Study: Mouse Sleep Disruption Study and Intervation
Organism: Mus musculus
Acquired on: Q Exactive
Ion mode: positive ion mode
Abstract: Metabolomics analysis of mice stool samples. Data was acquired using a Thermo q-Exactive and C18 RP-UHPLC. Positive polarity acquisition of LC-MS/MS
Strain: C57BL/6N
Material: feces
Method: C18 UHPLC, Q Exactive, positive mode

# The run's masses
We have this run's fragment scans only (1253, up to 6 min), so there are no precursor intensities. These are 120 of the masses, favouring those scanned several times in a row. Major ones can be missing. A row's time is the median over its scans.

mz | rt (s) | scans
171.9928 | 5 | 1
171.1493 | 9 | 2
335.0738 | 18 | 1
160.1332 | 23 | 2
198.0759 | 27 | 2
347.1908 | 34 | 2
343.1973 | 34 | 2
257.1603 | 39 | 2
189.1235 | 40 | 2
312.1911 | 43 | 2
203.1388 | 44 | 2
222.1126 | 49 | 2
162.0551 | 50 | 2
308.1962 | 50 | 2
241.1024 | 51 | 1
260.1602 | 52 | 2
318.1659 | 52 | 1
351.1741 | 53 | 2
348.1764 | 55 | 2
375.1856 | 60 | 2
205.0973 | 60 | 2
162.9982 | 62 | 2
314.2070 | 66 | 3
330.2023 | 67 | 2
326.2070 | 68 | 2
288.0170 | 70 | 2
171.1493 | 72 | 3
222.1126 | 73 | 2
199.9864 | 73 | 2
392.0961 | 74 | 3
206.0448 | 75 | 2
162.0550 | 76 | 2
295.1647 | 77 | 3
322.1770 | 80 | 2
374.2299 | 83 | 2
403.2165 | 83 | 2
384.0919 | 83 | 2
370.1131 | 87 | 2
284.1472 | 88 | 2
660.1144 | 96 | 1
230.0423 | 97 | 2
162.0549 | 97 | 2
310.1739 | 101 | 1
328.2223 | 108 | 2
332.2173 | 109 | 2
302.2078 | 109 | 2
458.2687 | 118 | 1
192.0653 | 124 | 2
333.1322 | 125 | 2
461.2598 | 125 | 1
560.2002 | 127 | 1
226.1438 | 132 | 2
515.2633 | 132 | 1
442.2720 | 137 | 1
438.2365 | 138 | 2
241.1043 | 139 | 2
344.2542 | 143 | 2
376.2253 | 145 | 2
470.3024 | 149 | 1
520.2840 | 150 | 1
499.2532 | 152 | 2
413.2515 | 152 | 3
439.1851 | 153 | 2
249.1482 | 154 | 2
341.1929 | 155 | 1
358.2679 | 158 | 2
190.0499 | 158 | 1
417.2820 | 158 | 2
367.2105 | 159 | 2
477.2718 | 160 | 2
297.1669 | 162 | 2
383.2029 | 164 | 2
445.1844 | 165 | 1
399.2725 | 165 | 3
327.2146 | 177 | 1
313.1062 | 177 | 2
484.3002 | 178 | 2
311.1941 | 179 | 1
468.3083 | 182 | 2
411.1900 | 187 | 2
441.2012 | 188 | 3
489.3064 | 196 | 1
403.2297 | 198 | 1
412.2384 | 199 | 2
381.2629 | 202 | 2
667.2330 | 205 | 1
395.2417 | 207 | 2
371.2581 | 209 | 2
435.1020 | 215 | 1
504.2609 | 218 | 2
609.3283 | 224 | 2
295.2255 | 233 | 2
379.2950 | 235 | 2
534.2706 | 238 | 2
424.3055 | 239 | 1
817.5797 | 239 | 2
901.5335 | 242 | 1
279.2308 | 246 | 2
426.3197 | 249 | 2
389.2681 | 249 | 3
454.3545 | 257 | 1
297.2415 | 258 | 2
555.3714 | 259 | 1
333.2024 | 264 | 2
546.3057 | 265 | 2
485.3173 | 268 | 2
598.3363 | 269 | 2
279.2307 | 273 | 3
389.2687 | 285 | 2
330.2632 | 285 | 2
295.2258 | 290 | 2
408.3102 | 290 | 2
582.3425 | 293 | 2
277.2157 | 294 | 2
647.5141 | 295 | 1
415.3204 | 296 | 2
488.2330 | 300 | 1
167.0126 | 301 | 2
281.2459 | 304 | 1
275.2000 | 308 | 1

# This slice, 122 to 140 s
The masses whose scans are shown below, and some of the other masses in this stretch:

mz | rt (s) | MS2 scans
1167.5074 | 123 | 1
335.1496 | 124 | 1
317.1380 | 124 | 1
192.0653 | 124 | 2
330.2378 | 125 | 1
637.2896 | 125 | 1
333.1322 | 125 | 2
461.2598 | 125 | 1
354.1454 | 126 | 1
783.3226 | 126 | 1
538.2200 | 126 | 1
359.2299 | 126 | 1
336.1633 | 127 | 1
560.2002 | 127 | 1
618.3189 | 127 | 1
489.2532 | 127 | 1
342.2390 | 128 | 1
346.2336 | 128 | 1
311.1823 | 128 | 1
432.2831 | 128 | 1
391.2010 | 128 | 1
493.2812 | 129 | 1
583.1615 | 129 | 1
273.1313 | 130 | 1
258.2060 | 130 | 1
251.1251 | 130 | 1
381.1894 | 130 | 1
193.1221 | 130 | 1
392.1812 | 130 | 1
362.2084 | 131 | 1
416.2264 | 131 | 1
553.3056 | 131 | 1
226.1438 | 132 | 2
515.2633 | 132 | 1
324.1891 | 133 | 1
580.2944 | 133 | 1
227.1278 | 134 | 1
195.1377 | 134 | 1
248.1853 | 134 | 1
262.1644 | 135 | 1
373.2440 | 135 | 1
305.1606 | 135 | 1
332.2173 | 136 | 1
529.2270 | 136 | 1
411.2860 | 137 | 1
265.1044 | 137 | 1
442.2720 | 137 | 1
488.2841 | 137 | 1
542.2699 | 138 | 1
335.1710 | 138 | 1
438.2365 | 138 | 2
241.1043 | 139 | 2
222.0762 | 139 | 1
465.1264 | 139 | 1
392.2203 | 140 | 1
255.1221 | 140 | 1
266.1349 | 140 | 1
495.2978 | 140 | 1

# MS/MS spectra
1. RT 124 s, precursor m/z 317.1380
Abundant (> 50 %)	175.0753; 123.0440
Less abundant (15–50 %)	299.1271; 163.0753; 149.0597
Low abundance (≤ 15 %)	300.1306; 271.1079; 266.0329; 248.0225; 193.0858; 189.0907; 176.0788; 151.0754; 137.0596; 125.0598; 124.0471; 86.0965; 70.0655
The ion is C18H21O5+. (p = 1.00).
Annotated peaks: 123.0440 C7H7O2+; 125.0598 C7H9O2+; 137.0596 C8H9O2+; 149.0597 C9H9O2+; 151.0754 C9H11O2+; 163.0753 C10H11O2+; 175.0753 C11H11O2+; 189.0907 C12H13O2+; 193.0858 C11H13O3+; 299.1271 C18H19O4+ (H2O lost)

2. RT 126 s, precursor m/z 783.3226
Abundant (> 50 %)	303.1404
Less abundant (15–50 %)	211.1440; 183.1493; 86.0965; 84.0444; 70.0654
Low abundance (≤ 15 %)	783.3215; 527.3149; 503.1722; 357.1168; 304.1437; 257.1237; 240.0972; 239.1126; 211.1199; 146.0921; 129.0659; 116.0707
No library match. No formula scored well. Fragments with one fitting formula: 146.0921 C5H12N3O2+, 86.0965 C5H12N+, 84.0444 C4H6NO+, 70.0654 C4H8N+. Possible markers: 86.0965 (leucine or isoleucine immonium), 84.0444 (glutamate or glutamine fragment), 70.0654 (proline immonium).

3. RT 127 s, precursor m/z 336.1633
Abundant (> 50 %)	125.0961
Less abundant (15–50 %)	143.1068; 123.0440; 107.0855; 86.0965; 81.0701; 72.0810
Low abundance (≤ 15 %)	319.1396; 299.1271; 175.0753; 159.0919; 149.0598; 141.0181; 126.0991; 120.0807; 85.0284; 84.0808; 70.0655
The ion is C14H26NO8+. (p = 1.00).
Annotated peaks: 81.0701 C6H9+; 85.0284 C4H5O2+; 107.0855 C8H11+; 123.0440 C7H7O2+; 125.0961 C8H13O+; 141.0181 C6H5O4+; 143.1068 C8H15O2+; 149.0598 C9H9O2+; 175.0753 C11H11O2+; 319.1396 C14H23O8+ (NH3 lost)

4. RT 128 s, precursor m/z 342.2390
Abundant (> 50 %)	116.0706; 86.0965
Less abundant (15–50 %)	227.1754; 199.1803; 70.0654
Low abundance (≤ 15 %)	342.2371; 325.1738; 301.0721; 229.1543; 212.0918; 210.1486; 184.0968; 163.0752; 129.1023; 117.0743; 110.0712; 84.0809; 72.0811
Tentatively Ile-Ile-Pro, CCC(C)C(N)C(=O)NC(C(=O)N1CCCC1C(=O)O)C(C)CC or a related isomer (C17H31N3O4, [M+H]+). (p = 0.52). Likely class: Carboxylic acids and derivatives.
Structure candidates for C17H31N3O4 [M+H]+, most likely first: Ile-Ile-Pro, CCC(C)C(N)C(=O)NC(C(=O)N1CCCC1C(=O)O)C(C)CC (25%); Ile-Leu-Pro, CCC(C)C(N)C(=O)NC(CC(C)C)C(=O)N1CCCC1C(=O)O (8%); Leu-Ile-Pro, CCC(C)C(NC(=O)C(N)CC(C)C)C(=O)N1CCCC1C(=O)O (5%); Leu-Leu-Pro, CC(C)CC(N)C(=O)NC(CC(C)C)C(=O)N1CCCC1C(=O)O (5%); not listed (57%)
Annotated peaks: 70.0654 C4H8N+; 72.0811 C4H10N+; 84.0809 C5H10N+; 86.0965 C5H12N+; 110.0712 C5H8N3+; 116.0706 C5H10NO2+; 129.1023 C6H13N2O+; 163.0752 C10H11O2+; 184.0968 C9H14NO3+; 199.1803 C11H23N2O+; 210.1486 C12H20NO2+; 212.0918 C10H14NO4+; 227.1754 C12H23N2O2+; 229.1543 C11H21N2O3+; 342.2371 C17H32N3O4+ (precursor)

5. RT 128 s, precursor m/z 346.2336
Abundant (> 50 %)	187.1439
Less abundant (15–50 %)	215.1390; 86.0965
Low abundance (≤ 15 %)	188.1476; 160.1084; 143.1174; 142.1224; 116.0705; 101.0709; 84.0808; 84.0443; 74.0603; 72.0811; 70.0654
C16H32N3O5+; most likely C16H31N3O5 as [M+H]+. No structure assigned. (p = 0.97). Likely class: Polypeptides.
Structure candidates for C16H31N3O5 [M+H]+, most likely first: Thr-Ile-Ile, CCC(C)C(NC(=O)C(NC(=O)C(N)C(C)O)C(C)CC)C(=O)O (13%); Thr-Ile-Leu, CCC(C)C(NC(=O)C(N)C(C)O)C(=O)NC(CC(C)C)C(=O)O (7%); Thr-Leu-Ile, CCC(C)C(NC(=O)C(CC(C)C)NC(=O)C(N)C(C)O)C(=O)O (5%); not listed (75%)
Annotated peaks: 70.0654 C4H8N+; 72.0811 C4H10N+; 74.0603 C3H8NO+; 84.0808 C5H10N+; 86.0965 C5H12N+; 101.0709 C4H9N2O+; 142.1224 C8H16NO+; 143.1174 C7H15N2O+; 187.1439 C9H19N2O2+; 215.1390 C10H19N2O3+

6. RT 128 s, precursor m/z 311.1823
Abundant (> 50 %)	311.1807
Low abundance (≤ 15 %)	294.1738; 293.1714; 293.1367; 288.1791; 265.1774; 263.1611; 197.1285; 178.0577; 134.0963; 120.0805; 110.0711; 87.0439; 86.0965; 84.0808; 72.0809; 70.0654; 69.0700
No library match. Candidate ion formulas, none certain: C12H27N2O7+ 0.10. Losses from the precursor: H2O to 293.1714, CH2O2 to 265.1774. Fragments with one fitting formula: 134.0963 C9H12N+, 120.0805 C8H10N+, 87.0439 C4H7O2+, 86.0965 C5H12N+, 84.0808 C5H10N+, 72.0809 C4H10N+, 70.0654 C4H8N+, 69.0700 C5H9+. Possible markers: 120.0805 (phenylalanine immonium), 86.0965 (leucine or isoleucine immonium), 84.0808 (lysine or pipecolate immonium).

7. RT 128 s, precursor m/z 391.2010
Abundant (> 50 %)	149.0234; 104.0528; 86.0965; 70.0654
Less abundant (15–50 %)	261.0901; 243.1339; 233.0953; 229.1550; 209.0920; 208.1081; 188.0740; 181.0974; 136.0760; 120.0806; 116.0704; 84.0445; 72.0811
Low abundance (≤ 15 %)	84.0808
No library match. Candidate ion formulas, none certain: C24H27N2O3+ 0.72; C16H31N4O5S+ 0.27. The first would be C24H26N2O3 as [M+H]+. Under C24H27N2O3+: assigned ions: 261.0901 C18H13O2+, 233.0953 C17H13O+, 209.0920 C10H13N2O3+, 181.0974 C9H13N2O2+, 149.0234 C8H5O3+, 136.0760 C8H10NO+, 120.0806 C8H10N+, 116.0704 C5H10NO2+, 86.0965 C5H12N+, 84.0808 C5H10N+, 84.0445 C4H6NO+, 72.0811 C4H10N+, 70.0654 C4H8N+.

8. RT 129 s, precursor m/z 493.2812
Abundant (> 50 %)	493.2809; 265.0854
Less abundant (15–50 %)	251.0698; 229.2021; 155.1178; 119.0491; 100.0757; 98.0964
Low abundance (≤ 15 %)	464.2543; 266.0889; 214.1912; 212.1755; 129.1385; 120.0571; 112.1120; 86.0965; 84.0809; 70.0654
Tentatively O=C1C2c3cc(ccc3OC2c2ccc(O)cc2)C2CC(O)=NCCCN1CCCCNCCCN2 or a related isomer (C28H36N4O4, [M+H]+). (p = 0.51).
Structure candidates for C28H36N4O4 [M+H]+, most likely first: O=C1C2c3cc(ccc3OC2c2ccc(O)cc2)C2CC(O)=NCCCN1CCCCNCCCN2 (35%); O=C1CC2NCCCNCCCCN(CCCN1)C(=O)C=Cc1ccc(O)c(c1)Oc1ccc2cc1 (12%); O=C1CC2NCCCNCCCCN(CCCN1)C(=O)C1c3c(cccc32)OC1c1ccc(O)cc1 (11%); O=C1CC2NCCCCNCCCN(CCCN1)C(=O)C1c3cc2ccc3OC1c1ccc(O)cc1 (6%); not listed (36%)
Annotated peaks: 70.0654 C4H8N+; 84.0809 C5H10N+; 86.0965 C5H12N+; 98.0964 C6H12N+; 100.0757 C5H10NO+; 112.1120 C7H14N+; 119.0491 C8H7O+; 120.0571 C8H8O+•; 129.1385 C7H17N2+; 155.1178 C8H15N2O+; 212.1755 C11H22N3O+; 214.1912 C11H24N3O+; 229.2021 C11H25N4O+; 251.0698 C16H11O3+; 265.0854 C17H13O3+; 464.2543 C27H34N3O4+ (CH3N lost); 493.2809 C28H37N4O4+ (precursor)

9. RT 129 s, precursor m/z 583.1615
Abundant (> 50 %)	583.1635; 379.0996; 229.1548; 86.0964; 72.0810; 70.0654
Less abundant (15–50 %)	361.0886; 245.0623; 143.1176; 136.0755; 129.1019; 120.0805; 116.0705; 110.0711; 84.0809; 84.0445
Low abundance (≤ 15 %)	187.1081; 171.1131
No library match. Candidate ion formulas, none certain: C21H31N2O17+ 0.27. Fragments with one fitting formula: 120.0805 C8H10N+, 116.0705 C5H10NO2+, 86.0964 C5H12N+, 84.0809 C5H10N+, 84.0445 C4H6NO+, 72.0810 C4H10N+, 70.0654 C4H8N+. Possible markers: 120.0805 (phenylalanine immonium), 86.0964 (leucine or isoleucine immonium), 84.0809 (lysine or pipecolate immonium).

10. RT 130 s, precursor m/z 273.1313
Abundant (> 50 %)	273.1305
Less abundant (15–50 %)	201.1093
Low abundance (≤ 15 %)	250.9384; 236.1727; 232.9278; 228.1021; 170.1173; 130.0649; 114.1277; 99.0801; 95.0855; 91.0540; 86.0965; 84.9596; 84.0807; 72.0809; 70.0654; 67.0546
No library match. No formula scored well. Fragments with one fitting formula: 130.0649 C9H8N+, 114.1277 C7H16N+, 95.0855 C7H11+, 91.0540 C7H7+, 86.0965 C5H12N+, 84.0807 C5H10N+, 72.0809 C4H10N+, 70.0654 C4H8N+, 67.0546 C5H7+. Possible markers: 130.0649 (indole methylene), 86.0965 (leucine or isoleucine immonium), 84.0807 (lysine or pipecolate immonium).

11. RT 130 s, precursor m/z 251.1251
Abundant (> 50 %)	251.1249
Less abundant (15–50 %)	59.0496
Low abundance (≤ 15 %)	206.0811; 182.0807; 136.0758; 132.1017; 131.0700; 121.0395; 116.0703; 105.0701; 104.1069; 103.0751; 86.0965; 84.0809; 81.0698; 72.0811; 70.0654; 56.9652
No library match. No formula scored well. Fragments with one fitting formula: 104.1069 C5H14NO+, 86.0965 C5H12N+, 84.0809 C5H10N+, 81.0698 C6H9+, 72.0811 C4H10N+, 70.0654 C4H8N+, 59.0496 C3H7O+. Possible markers: 104.1069 (choline), 86.0965 (leucine or isoleucine immonium).

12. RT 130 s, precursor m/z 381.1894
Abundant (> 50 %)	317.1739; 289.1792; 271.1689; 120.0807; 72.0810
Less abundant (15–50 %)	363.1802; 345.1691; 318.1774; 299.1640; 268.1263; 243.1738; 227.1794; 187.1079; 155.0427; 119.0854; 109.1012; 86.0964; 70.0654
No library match. No formula scored well. Losses from the precursor: H2O to 363.1802, 2 H2O to 345.1691, CH2O2 + H2O to 317.1739. Fragments with one fitting formula: 120.0807 C8H10N+, 119.0854 C9H11+, 109.1012 C8H13+, 86.0964 C5H12N+, 72.0810 C4H10N+, 70.0654 C4H8N+. Possible markers: 120.0807 (phenylalanine immonium), 86.0964 (leucine or isoleucine immonium), 70.0654 (proline immonium).

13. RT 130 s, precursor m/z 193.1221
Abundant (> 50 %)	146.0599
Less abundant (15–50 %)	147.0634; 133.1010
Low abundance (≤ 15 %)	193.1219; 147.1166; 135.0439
Ion formula probably C12H17O2+. Some main peaks are unassigned, so the spectrum may be mixed.

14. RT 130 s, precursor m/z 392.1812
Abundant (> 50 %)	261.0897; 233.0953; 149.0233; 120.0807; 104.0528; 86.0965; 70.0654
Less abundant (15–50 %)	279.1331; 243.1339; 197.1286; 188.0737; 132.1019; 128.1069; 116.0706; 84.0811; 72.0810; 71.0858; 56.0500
C19H26N3O6+; most likely C19H25N3O6 as [M+H]+. No structure assigned. A better scan would help confirm this. (p = 0.87).
Structure candidates for C19H25N3O6 [M+H]+, most likely first: Phe-Glu-Pro, NC(Cc1ccccc1)C(=O)NC(CCC(=O)O)C(=O)N1CCCC1C(=O)O (19%); not listed (81%)
Annotated peaks: 56.0500 C3H6N+; 70.0654 C4H8N+; 71.0858 C5H11+; 72.0810 C4H10N+; 84.0811 C5H10N+; 86.0965 C5H12N+; 116.0706 C5H10NO2+; 120.0807 C8H10N+; 128.1069 C7H14NO+; 132.1019 C6H14NO2+; 149.0233 C8H5O3+; 197.1286 C10H17N2O2+; 233.0953 C17H13O+; 243.1339 C11H19N2O4+; 279.1331 C14H19N2O4+

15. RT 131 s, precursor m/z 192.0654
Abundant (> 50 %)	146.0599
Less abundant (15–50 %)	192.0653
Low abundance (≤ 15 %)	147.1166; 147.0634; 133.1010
C10H10NO3+; most likely C10H9NO3 as [M+H]+. No structure assigned. (p = 0.99).
Structure candidates for C10H9NO3 [M+H]+, most likely first: 5-hydroxyindole-3-acetic acid, O=C(O)Cc1c[nH]c2ccc(O)cc12 (43%); (2-oxo-2,3-dihydro-1H-indol-3-yl)acetic acid, O=C(O)CC1C(O)=Nc2ccccc21 (12%); not listed (45%)
Annotated peaks: 146.0599 C9H8NO+ (CH2O2 lost); 192.0653 C10H10NO3+ (precursor)

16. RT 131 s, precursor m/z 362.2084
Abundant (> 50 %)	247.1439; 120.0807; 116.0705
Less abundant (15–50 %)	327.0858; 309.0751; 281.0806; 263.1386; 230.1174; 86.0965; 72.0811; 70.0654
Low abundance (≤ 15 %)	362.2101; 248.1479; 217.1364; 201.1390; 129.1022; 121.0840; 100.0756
C19H28N3O4+; most likely C19H27N3O4 as [M+H]+. No structure assigned. (p = 0.95). Likely class: Carboxylic acids and derivatives.
Structure candidates for C19H27N3O4 [M+H]+, most likely first: NCCCCC(=O)NC(Cc1ccccc1)C(=O)N1CCCC1C(=O)O (in silico) (17%); Val-Phe-Pro, CC(C)C(N)C(=O)NC(Cc1ccccc1)C(=O)N1CCCC1C(=O)O (4%); not listed (79%)
Annotated peaks: 70.0654 C4H8N+; 72.0811 C4H10N+; 86.0965 C5H12N+; 100.0756 C5H10NO+; 116.0705 C5H10NO2+; 120.0807 C8H10N+; 129.1022 C6H13N2O+; 201.1390 C13H17N2+; 230.1174 C14H16NO2+; 247.1439 C14H19N2O2+; 263.1386 C14H19N2O3+ (C5H9NO lost); 362.2101 C19H28N3O4+ (precursor)

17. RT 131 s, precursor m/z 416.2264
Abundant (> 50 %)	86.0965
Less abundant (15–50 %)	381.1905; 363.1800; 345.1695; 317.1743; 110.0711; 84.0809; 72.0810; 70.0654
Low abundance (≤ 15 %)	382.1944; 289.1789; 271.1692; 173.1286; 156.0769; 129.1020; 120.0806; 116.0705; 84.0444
Ion formula probably C20H34NO8+. A better scan would help confirm this. (p = 0.89).
Annotated peaks: 271.1692 C18H23O2+; 289.1789 C18H25O3+; 317.1743 C19H25O4+; 345.1695 C20H25O5+; 363.1800 C20H27O6+ (2 H2O + NH3 lost); 381.1905 C20H29O7+ (H2O + NH3 lost)

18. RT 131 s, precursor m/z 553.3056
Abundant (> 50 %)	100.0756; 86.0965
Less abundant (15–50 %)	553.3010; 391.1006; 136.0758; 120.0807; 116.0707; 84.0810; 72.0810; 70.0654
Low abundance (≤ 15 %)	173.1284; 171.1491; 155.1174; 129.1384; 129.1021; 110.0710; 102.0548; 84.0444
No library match. No formula scored well. Fragments with one fitting formula: 129.1384 C7H17N2+, 120.0807 C8H10N+, 116.0707 C5H10NO2+, 102.0548 C4H8NO2+, 86.0965 C5H12N+, 84.0810 C5H10N+, 84.0444 C4H6NO+, 72.0810 C4H10N+, 70.0654 C4H8N+. Possible markers: 120.0807 (phenylalanine immonium), 86.0965 (leucine or isoleucine immonium), 84.0810 (lysine or pipecolate immonium).

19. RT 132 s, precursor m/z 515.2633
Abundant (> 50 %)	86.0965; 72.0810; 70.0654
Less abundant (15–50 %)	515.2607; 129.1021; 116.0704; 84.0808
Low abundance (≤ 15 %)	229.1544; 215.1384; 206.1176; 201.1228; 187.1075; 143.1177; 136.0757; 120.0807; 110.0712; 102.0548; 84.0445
Comes out with scan 8, and the two masses fit one molecule, C28H36N4O4, as [M+H]+ there and [M+Na]+ here. The ion is then C28H36N4NaO4+.
Annotated peaks: 70.0654 C4H8N+; 72.0810 C4H10N+; 84.0445 C4H6NO+; 84.0808 C5H10N+; 86.0965 C5H12N+; 102.0548 C4H8NO2+; 110.0712 C5H8N3+; 116.0704 C5H10NO2+; 120.0807 C8H10N+; 129.1021 C6H13N2O+; 136.0757 C8H10NO+; 143.1177 C7H15N2O+; 187.1075 C8H15N2O3+; 201.1228 C9H17N2O3+; 206.1176 C12H16NO2+; 215.1384 C10H19N2O3+; 229.1544 C11H21N2O3+; 515.2607 C28H36N4NaO4+ (precursor)

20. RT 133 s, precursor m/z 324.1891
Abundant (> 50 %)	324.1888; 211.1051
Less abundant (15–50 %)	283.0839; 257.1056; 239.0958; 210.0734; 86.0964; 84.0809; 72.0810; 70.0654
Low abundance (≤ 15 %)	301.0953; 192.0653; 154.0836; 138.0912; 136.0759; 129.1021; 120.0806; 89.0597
C14H27N3NaO4+; most likely C14H27N3O4 as [M+Na]+. No structure assigned. A better scan would help confirm this. (p = 0.70).
Annotated peaks: 70.0654 C4H8N+; 72.0810 C4H10N+; 84.0809 C5H10N+; 86.0964 C5H12N+; 120.0806 C8H10N+; 129.1021 C6H13N2O+; 136.0759 C8H10NO+; 138.0912 C8H12NO+; 154.0836 C6H13NNaO2+; 210.0734 C8H13NNaO4+; 211.1051 C8H16N2NaO3+; 324.1888 C14H27N3NaO4+ (precursor)

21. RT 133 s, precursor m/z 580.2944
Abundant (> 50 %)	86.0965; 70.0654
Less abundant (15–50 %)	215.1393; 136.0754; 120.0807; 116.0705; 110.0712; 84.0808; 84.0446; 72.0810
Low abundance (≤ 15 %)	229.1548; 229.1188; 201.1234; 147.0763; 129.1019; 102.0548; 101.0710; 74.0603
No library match. No formula scored well. Fragments with one fitting formula: 147.0763 C5H11N2O3+, 120.0807 C8H10N+, 116.0705 C5H10NO2+, 102.0548 C4H8NO2+, 101.0710 C4H9N2O+, 86.0965 C5H12N+, 84.0808 C5H10N+, 84.0446 C4H6NO+, 74.0603 C3H8NO+, 72.0810 C4H10N+, 70.0654 C4H8N+. Possible markers: 120.0807 (phenylalanine immonium), 86.0965 (leucine or isoleucine immonium), 84.0808 (lysine or pipecolate immonium).

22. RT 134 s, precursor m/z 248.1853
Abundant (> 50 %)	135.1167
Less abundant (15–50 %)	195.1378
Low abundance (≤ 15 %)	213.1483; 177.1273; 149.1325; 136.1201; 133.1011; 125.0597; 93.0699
C12H26NO4+; most likely C12H22O4 as [M+NH4]+. No structure assigned. (p = 0.99).
Annotated peaks: 133.1011 C10H13+; 135.1167 C10H15+; 149.1325 C11H17+; 177.1273 C12H17O+; 195.1378 C12H19O2+ (2 H2O + NH3 lost); 213.1483 C12H21O3+ (H2O + NH3 lost)

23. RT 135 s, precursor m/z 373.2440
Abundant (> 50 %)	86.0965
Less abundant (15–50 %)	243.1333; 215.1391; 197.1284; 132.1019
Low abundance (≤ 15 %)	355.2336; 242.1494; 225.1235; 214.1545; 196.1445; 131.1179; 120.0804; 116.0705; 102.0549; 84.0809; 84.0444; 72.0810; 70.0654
Tentatively Gln-Leu-Ile, CCC(C)C(NC(=O)C(CC(C)C)NC(=O)C(N)CCC(N)=O)C(=O)O or a related isomer (C17H32N4O5, [M+H]+). (p = 0.51). Likely class: Carboxylic acids and derivatives.
Annotated peaks: 70.0654 C4H8N+; 72.0810 C4H10N+; 84.0444 C4H6NO+; 84.0809 C5H10N+; 86.0965 C5H12N+; 102.0549 C4H8NO2+; 116.0705 C5H10NO2+; 131.1179 C6H15N2O+; 132.1019 C6H14NO2+; 196.1445 C10H18N3O+; 197.1284 C10H17N2O2+; 215.1391 C10H19N2O3+; 225.1235 C11H17N2O3+; 242.1494 C11H20N3O3+; 243.1333 C11H19N2O4+

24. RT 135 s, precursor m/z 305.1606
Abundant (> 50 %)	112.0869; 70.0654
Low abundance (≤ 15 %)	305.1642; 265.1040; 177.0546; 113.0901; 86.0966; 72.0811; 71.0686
Ion formula probably C15H21N4O3+. (p = 0.54).
Structure candidates for C15H20N4O3 [M+H]+, most likely first: COc1cc(C=CC(=O)NC2CCCN2C(=N)N)ccc1O (in silico) (13%); not listed (87%)
Annotated peaks: 70.0654 C4H8N+; 86.0966 C5H12N+; 112.0869 C5H10N3+; 305.1642 C15H21N4O3+ (precursor)

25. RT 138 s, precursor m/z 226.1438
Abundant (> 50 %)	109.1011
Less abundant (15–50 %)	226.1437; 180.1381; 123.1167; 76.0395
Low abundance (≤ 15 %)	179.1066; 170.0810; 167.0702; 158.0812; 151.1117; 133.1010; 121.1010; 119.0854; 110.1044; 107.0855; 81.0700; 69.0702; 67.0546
The ion is C12H20NO3+. (p = 1.00). Likely class: Carboxylic acids and derivatives.
Annotated peaks: 67.0546 C5H7+; 69.0702 C5H9+; 76.0395 C2H6NO2+; 81.0700 C6H9+; 107.0855 C8H11+; 109.1011 C8H13+; 119.0854 C9H11+; 121.1010 C9H13+; 123.1167 C9H15+; 133.1010 C10H13+ (C2H7NO3 lost); 151.1117 C10H15O+ (C2H5NO2 lost); 158.0812 C7H12NO3+ (C5H8 lost); 167.0702 C9H11O3+ (C3H9N lost); 170.0810 C8H12NO3+ (C4H8 lost); 179.1066 C11H15O2+ (CH5NO lost); 180.1381 C11H18NO+ (CH2O2 lost); 226.1437 C12H20NO3+ (precursor)

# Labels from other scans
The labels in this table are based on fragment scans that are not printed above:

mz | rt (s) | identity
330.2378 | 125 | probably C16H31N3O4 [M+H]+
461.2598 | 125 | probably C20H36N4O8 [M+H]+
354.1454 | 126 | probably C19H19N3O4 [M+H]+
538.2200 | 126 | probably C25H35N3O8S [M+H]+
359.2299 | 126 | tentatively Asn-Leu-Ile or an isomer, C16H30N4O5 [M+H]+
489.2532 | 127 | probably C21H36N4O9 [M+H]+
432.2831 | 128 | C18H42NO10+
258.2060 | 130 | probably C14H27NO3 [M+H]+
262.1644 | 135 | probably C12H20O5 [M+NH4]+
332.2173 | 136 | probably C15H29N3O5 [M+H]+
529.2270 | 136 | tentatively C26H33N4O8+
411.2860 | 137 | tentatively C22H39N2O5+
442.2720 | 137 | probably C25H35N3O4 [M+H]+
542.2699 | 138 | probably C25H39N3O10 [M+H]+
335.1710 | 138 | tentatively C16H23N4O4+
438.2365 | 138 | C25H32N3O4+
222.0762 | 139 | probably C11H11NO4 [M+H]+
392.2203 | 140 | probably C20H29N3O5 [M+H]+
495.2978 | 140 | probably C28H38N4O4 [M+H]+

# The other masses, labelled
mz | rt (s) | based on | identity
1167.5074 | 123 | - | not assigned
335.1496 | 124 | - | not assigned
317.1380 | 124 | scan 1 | C18H21O5+
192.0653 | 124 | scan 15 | probably C10H9NO3 [M+H]+
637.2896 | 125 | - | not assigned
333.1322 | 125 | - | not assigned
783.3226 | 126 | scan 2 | not assigned
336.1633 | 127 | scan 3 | C14H26NO8+
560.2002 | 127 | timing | probably [M+Na]+ of the molecule that gives 538.2200 (C25H35N3O8S)
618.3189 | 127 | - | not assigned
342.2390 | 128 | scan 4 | tentatively Ile-Ile-Pro or an isomer, C17H31N3O4 [M+H]+
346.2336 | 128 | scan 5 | probably C16H31N3O5 [M+H]+
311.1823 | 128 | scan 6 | not assigned
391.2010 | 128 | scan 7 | not assigned
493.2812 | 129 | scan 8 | tentatively O=C1C2c3cc(ccc3OC2c2ccc(O)cc2)C2CC(O)=NCCCN1CCCCNCCCN2 or an isomer, C28H36N4O4 [M+H]+
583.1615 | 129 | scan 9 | not assigned
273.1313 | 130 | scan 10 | not assigned
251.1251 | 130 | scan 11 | not assigned
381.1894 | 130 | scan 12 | not assigned
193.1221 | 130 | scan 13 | tentatively C12H17O2+ (the spectrum may be mixed)
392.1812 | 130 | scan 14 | probably C19H25N3O6 [M+H]+
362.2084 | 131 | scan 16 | probably C19H27N3O4 [M+H]+
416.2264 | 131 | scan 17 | tentatively C20H34NO8+
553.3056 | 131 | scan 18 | not assigned
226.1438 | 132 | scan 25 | C12H20NO3+
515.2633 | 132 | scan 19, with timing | probably [M+Na]+ of the molecule that gives 493.2812 (C28H36N4O4)
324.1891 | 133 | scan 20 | probably C14H27N3O4 [M+Na]+
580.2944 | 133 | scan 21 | not assigned
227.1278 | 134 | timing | probably [M+H-H2O]+ of the molecule that gives 262.1644 (C12H20O5)
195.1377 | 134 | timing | probably [M+H-2H2O]+ of the molecule that gives 248.1853 (C12H22O4)
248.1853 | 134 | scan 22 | probably C12H22O4 [M+NH4]+
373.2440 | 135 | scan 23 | tentatively Gln-Leu-Ile or an isomer, C17H32N4O5 [M+H]+
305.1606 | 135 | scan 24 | tentatively C15H21N4O3+
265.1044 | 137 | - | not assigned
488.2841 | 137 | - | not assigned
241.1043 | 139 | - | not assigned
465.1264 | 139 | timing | probably [2M+Na]+ of the molecule that gives 222.0762 (C11H11NO4)
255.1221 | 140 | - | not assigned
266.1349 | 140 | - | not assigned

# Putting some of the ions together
- At 126 s, 2 masses probably come from one molecule, C25H35N3O8S: 538.2200 [M+H]+ and 560.2002 [M+Na]+.
- At 129 s, 2 masses probably come from one molecule, tentatively O=C1C2c3cc(ccc3OC2c2ccc(O)cc2)C2CC(O)=NCCCN1CCCCNCCCN2 or an isomer (C28H36N4O4): 493.2812 [M+H]+ and 515.2633 [M+Na]+.
- At 134 s, 2 masses probably come from one molecule, C12H22O4: 248.1853 [M+NH4]+ and 195.1377 [M+H-2H2O]+.
- At 135 s, 2 masses probably come from one molecule, C12H20O5: 262.1644 [M+NH4]+ and 227.1278 [M+H-H2O]+.
- At 139 s, 2 masses probably come from one molecule, C11H11NO4: 222.0762 [M+H]+ and 465.1264 [2M+Na]+.